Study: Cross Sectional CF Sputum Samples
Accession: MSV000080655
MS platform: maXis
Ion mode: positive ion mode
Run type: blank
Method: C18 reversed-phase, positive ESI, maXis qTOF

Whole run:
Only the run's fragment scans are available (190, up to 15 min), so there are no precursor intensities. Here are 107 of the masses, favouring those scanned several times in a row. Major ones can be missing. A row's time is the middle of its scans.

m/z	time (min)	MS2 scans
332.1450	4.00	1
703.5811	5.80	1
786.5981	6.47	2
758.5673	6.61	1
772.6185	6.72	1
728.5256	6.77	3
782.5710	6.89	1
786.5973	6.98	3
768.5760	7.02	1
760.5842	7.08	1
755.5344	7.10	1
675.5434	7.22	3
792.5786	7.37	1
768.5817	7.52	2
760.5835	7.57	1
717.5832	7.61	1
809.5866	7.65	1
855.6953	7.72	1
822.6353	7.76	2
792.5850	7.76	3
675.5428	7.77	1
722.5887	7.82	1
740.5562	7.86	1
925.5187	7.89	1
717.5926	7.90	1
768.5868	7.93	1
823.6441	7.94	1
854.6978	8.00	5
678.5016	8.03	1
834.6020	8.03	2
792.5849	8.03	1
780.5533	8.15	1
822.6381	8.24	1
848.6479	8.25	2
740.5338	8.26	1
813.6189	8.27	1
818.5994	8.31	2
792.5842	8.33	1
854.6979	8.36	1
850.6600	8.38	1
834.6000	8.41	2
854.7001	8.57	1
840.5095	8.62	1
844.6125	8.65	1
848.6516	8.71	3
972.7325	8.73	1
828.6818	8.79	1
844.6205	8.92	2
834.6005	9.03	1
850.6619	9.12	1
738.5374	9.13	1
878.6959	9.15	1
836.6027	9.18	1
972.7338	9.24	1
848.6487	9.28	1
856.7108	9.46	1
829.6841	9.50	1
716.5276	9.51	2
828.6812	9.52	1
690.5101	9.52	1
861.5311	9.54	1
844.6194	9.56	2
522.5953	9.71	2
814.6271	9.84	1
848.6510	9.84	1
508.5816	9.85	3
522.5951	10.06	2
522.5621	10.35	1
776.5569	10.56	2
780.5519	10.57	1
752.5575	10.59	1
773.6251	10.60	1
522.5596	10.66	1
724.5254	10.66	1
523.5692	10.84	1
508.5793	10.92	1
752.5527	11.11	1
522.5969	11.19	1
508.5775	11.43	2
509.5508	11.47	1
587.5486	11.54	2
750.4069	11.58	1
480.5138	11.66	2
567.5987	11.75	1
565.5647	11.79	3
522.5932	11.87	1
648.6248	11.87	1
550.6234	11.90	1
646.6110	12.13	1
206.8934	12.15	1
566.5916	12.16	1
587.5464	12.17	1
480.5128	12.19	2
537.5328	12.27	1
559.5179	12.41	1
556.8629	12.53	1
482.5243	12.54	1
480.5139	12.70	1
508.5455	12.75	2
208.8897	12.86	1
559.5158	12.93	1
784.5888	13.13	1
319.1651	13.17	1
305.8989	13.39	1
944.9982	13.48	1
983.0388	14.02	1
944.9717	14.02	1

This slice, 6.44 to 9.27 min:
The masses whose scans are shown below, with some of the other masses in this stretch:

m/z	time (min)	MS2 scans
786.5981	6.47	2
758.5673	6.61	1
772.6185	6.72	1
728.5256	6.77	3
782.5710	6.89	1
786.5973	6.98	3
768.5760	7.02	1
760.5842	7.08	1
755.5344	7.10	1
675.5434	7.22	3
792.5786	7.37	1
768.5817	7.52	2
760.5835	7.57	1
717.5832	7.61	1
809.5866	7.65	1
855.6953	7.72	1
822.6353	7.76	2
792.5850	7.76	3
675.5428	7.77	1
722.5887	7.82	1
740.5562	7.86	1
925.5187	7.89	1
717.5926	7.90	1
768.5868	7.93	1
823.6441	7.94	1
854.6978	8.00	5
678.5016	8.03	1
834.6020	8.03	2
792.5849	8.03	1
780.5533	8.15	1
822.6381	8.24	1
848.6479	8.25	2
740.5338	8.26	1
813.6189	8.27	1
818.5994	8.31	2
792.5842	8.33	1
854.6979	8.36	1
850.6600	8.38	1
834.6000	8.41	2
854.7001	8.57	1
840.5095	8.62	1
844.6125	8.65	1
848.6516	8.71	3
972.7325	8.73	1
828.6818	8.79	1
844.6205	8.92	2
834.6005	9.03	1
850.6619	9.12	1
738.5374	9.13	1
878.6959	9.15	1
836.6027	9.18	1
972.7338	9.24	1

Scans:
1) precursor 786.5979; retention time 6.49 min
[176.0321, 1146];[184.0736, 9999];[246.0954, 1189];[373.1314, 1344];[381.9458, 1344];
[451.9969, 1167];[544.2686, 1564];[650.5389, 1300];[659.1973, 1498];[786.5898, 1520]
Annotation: phosphatidylcholine; PC 36:2; C44H84NO8P; [M+H]+.
Annotated peaks:
m/z 176.0321 C2H11NO6P+

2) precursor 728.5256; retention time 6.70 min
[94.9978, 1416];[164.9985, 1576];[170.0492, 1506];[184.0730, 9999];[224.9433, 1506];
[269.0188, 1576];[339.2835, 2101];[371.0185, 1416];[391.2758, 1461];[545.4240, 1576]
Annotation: Lipid: PC 32:3 (C40H74NO8P, [M+H]+).

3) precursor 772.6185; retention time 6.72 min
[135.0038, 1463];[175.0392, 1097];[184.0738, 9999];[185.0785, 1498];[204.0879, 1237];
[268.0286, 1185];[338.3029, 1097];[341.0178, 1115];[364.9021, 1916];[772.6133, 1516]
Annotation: Level 3: PC O-36:2 | C44H86NO7P | [M+H]+.
Annotated peaks:
m/z 175.0392 C10H7O3+
m/z 338.3029 C21H40NO2+

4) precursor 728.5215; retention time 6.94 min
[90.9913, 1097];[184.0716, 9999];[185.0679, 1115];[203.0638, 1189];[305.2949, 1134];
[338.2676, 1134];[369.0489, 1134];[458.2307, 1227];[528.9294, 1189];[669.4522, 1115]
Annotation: Ion formula probably C40H75NO8P+. This scan alone may not settle the call.

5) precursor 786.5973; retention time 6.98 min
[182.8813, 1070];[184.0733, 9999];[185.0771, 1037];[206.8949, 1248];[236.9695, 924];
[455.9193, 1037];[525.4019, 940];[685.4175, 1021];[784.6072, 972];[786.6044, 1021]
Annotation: Level 3: PC 36:2 | C44H84NO8P | [M+H]+. Sum composition; the individual chains are not resolved.

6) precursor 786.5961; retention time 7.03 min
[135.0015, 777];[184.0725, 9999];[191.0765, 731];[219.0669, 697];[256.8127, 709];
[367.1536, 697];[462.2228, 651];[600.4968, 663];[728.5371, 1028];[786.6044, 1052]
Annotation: PC 36:2, C44H84NO8P, [M+H]+; phosphatidylcholine by its class-specific fragments.
Annotated peaks:
m/z 462.2228 C21H37NO8P+
m/z 728.5371 C41H77O8P+•
m/z 786.6044 C44H85NO8P+ precursor

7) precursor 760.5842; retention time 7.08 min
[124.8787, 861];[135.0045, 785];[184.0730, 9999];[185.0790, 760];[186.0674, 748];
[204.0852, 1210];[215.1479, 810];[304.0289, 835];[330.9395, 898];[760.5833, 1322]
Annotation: Level 3: PC 34:1 | C42H82NO8P | [M+H]+.
Annotated peaks:
m/z 204.0852 C8H14NO5+
m/z 760.5833 C42H83NO8P+ precursor

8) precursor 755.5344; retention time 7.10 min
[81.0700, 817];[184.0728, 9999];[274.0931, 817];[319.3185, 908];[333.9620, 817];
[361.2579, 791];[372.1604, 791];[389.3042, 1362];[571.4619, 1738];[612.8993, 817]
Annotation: Ion formula probably C41H76N2O8P+.
Annotated peaks:
m/z 81.0700 C6H9+
m/z 389.3042 C25H41O3+

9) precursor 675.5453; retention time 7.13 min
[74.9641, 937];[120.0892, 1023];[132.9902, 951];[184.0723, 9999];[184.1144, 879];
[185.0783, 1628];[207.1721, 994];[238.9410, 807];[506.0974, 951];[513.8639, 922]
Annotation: Level 3: SM 32:1;O2 | C37H75N2O6P | [M+H]+.

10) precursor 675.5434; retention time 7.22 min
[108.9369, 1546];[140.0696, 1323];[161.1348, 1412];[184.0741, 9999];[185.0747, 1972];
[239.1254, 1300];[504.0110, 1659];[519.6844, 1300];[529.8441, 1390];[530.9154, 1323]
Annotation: [M+H]+ of SM 32:1;O2, C37H75N2O6P (rule-based lipid annotation).
Annotated peaks:
m/z 140.0696 C7H10NO2+

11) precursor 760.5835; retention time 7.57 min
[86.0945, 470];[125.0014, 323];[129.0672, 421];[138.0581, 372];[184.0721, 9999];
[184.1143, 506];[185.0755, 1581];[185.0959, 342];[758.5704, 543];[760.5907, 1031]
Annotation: Lipid: PC 34:1 (C42H82NO8P, [M+H]+).

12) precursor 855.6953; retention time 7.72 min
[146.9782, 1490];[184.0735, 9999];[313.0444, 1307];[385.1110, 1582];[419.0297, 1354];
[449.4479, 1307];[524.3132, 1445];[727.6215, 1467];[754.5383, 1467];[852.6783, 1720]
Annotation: Ion formula probably C49H96N2O7P+.

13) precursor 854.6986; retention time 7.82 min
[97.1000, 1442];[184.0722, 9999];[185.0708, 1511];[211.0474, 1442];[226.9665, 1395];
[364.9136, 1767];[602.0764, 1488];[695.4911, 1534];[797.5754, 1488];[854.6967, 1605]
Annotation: ether phosphatidylcholine; PC O-42:3; C50H96NO7P; [M+H]+.

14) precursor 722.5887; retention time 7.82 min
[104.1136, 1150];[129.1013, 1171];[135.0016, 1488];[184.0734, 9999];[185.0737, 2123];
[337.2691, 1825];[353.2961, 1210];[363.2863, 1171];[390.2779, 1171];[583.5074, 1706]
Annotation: No confident match or formula.

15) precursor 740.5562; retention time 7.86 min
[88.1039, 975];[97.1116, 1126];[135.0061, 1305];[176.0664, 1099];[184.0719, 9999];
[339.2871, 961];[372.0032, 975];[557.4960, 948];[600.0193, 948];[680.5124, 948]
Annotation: Ion formula probably C42H79NO7P+. Estimated probability 0.82. Likely class: Glycerophospholipids.
Annotated peaks:
m/z 339.2871 C21H39O3+

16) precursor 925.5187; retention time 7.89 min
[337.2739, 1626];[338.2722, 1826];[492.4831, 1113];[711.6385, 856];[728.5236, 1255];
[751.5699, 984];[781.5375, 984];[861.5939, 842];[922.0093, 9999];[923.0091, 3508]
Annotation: Ion formula probably C45H83O15P2+. Much of the strong signal is not assigned to this ion.

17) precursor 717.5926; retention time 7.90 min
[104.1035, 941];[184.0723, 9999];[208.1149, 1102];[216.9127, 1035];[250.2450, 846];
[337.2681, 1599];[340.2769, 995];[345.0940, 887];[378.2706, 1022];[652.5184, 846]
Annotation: Level 3: SM 35:1;O2 | C40H81N2O6P | [M+H]+.

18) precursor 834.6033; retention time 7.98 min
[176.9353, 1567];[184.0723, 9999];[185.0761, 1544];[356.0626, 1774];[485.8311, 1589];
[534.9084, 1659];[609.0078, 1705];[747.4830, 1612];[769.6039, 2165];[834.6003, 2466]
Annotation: Level 3: PC 40:6 | C48H84NO8P | [M+H]+.

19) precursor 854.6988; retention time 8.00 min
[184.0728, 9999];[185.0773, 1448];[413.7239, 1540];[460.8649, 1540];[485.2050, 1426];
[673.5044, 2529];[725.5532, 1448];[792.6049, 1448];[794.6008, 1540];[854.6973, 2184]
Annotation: Level 3: PC O-42:3 | C50H96NO7P | [M+H]+.

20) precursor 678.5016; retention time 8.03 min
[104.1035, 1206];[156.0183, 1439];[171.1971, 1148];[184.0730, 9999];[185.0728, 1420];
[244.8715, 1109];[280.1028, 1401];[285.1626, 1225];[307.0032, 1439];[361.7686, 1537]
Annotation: Ion formula probably C36H73NO8P+. This scan alone may not settle the call. Estimated probability 0.60.

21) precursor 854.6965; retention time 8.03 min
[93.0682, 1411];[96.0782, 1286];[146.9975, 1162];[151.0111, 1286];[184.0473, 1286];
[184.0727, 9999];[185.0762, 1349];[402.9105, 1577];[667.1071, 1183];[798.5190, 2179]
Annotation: [M+H]+ of PC O-42:3, C50H96NO7P (rule-based lipid annotation).

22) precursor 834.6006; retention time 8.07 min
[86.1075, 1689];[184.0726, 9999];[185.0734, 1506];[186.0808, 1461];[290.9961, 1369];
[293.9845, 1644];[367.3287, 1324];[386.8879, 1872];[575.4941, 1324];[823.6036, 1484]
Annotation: Fragments are those of a phosphatidylcholine. Mass fits PC 40:6, C48H84NO8P, as [M+H]+.

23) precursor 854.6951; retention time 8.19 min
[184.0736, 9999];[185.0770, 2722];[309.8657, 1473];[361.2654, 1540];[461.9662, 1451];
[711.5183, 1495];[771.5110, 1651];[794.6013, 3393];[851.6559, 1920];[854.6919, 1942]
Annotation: Level 3: PC O-42:3 | C50H96NO7P | [M+H]+.

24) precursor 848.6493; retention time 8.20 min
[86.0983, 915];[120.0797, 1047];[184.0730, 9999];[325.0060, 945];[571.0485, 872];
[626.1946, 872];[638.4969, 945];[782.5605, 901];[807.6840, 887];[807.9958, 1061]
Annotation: ether phosphatidylcholine; PC O-42:6; C50H90NO7P; [M+H]+.
Annotated peaks:
m/z 120.0797 C8H10N+

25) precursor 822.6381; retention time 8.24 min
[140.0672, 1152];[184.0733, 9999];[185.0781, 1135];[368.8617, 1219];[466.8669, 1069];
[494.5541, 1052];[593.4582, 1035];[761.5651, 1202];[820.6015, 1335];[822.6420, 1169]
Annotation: [M+H]+ of PC O-40:5, C48H88NO7P (rule-based lipid annotation).
Annotated peaks:
m/z 593.4582 C35H64NO4P+•
m/z 822.6420 C48H89NO7P+ precursor

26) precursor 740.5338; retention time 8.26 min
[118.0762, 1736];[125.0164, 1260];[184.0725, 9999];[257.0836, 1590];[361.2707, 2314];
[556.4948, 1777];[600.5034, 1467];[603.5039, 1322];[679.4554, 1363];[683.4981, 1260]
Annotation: No annotation.

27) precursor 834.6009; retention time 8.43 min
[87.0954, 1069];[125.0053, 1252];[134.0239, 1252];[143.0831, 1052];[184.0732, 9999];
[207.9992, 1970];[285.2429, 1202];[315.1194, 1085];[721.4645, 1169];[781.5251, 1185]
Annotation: phosphatidylcholine; PC 40:6; C48H84NO8P; [M+H]+.
Annotated peaks:
m/z 134.0239 C7H4NO2+
m/z 207.9992 C5H7NO6P+
m/z 285.2429 C17H33O3+
m/z 315.1194 C11H24O8P+
m/z 721.4645 C40H68NO8P+•

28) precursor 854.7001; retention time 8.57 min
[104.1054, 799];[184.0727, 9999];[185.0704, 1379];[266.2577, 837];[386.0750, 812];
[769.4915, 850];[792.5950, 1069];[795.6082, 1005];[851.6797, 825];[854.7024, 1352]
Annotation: ether phosphatidylcholine; PC O-42:3; C50H96NO7P; [M+H]+.

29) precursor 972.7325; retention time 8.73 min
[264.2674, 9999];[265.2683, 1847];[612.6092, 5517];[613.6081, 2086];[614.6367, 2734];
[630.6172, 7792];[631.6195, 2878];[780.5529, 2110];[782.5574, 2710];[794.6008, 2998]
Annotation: C54H102NO13+; most likely C54H101NO13 as [M+H]+. No structure assigned. Estimated probability 0.98. Likely class: Sphingolipids.
Annotated peaks:
m/z 264.2674 C18H34N+
m/z 612.6092 C42H78NO+
m/z 630.6172 C42H80NO2+
m/z 782.5574 C40H80NO13+ (C14H22 lost)
m/z 794.6008 C42H84NO12+ (C12H18O lost)

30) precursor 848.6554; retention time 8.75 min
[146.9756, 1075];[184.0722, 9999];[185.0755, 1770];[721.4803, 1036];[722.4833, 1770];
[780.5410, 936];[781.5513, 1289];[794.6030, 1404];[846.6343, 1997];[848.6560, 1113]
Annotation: ether phosphatidylcholine; PC O-42:6; C50H90NO7P; [M+H]+.
Annotated peaks:
m/z 794.6030 C46H85NO7P+ (C4H6 lost)
m/z 848.6560 C50H91NO7P+ precursor

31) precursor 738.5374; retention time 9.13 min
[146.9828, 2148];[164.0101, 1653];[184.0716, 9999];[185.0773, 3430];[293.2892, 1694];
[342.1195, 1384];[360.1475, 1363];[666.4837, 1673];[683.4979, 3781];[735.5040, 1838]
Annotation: Ion formula probably C42H77NO7P+. This scan alone may not settle the call.

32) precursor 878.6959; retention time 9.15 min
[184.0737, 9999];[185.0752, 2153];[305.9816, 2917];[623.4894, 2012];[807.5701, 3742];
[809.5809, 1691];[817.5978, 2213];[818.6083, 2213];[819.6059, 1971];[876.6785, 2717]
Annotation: ether phosphatidylcholine; PC O-44:5; C52H96NO7P; [M+H]+.

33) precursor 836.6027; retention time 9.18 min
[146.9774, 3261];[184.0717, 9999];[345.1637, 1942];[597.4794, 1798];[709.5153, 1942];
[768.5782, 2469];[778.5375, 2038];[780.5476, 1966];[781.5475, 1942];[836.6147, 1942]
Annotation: Unassigned.

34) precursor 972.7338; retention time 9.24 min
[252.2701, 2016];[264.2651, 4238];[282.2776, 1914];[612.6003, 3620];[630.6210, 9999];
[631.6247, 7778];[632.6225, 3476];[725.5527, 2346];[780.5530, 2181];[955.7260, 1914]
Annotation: Probably Hex2Cer 42:2;O2, C54H101NO13, as [M+H]+. Estimated probability 0.89.
Annotated peaks:
m/z 252.2701 C17H34N+
m/z 282.2776 C18H36NO+
m/z 630.6210 C42H80NO2+
m/z 725.5527 C42H77O9+
m/z 955.7260 C54H101NO12+•

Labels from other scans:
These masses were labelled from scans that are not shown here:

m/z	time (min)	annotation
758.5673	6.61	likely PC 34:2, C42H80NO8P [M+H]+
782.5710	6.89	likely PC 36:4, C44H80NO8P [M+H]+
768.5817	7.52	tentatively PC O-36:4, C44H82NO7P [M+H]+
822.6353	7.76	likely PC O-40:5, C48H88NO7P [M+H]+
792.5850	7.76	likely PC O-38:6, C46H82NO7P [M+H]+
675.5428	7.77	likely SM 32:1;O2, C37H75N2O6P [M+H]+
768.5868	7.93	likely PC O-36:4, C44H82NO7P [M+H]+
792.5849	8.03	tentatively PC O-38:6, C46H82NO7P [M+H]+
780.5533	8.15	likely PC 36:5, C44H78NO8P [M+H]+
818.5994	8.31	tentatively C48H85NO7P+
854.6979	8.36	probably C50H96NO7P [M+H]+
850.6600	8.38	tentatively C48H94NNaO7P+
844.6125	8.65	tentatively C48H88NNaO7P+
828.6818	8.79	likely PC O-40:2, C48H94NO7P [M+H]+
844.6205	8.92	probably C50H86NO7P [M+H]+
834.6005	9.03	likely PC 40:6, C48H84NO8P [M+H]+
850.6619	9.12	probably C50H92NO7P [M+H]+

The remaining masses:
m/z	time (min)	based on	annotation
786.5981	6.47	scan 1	PC 36:2, C44H84NO8P [M+H]+
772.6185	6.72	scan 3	PC O-36:2, C44H86NO7P [M+H]+
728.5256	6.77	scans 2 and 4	PC 32:3, C40H74NO8P [M+H]+
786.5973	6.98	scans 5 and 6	PC 36:2, C44H84NO8P [M+H]+
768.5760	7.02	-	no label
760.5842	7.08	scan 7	PC 34:1, C42H82NO8P [M+H]+
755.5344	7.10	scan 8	tentatively C41H76N2O8P+
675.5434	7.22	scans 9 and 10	SM 32:1;O2, C37H75N2O6P [M+H]+
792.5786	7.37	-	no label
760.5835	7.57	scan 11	PC 34:1, C42H82NO8P [M+H]+
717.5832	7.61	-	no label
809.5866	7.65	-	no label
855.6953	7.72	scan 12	tentatively C49H96N2O7P+
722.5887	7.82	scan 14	no label
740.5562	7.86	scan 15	tentatively C42H79NO7P+
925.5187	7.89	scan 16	tentatively C45H83O15P2+ (the spectrum may be mixed)
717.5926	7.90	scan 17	SM 35:1;O2, C40H81N2O6P [M+H]+
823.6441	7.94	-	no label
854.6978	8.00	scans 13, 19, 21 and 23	PC O-42:3, C50H96NO7P [M+H]+
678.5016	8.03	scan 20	tentatively C36H73NO8P+
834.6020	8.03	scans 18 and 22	PC 40:6, C48H84NO8P [M+H]+
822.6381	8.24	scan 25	PC O-40:5, C48H88NO7P [M+H]+
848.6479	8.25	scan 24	PC O-42:6, C50H90NO7P [M+H]+
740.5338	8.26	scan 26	no label
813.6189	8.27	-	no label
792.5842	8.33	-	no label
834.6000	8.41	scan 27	PC 40:6, C48H84NO8P [M+H]+
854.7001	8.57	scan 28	PC O-42:3, C50H96NO7P [M+H]+
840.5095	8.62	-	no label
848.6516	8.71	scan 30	PC O-42:6, C50H90NO7P [M+H]+
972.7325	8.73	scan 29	probably C54H101NO13 [M+H]+
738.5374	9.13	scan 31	tentatively C42H77NO7P+
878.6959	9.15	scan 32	PC O-44:5, C52H96NO7P [M+H]+
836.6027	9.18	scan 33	no label
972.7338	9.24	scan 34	likely Hex2Cer 42:2;O2, C54H101NO13 [M+H]+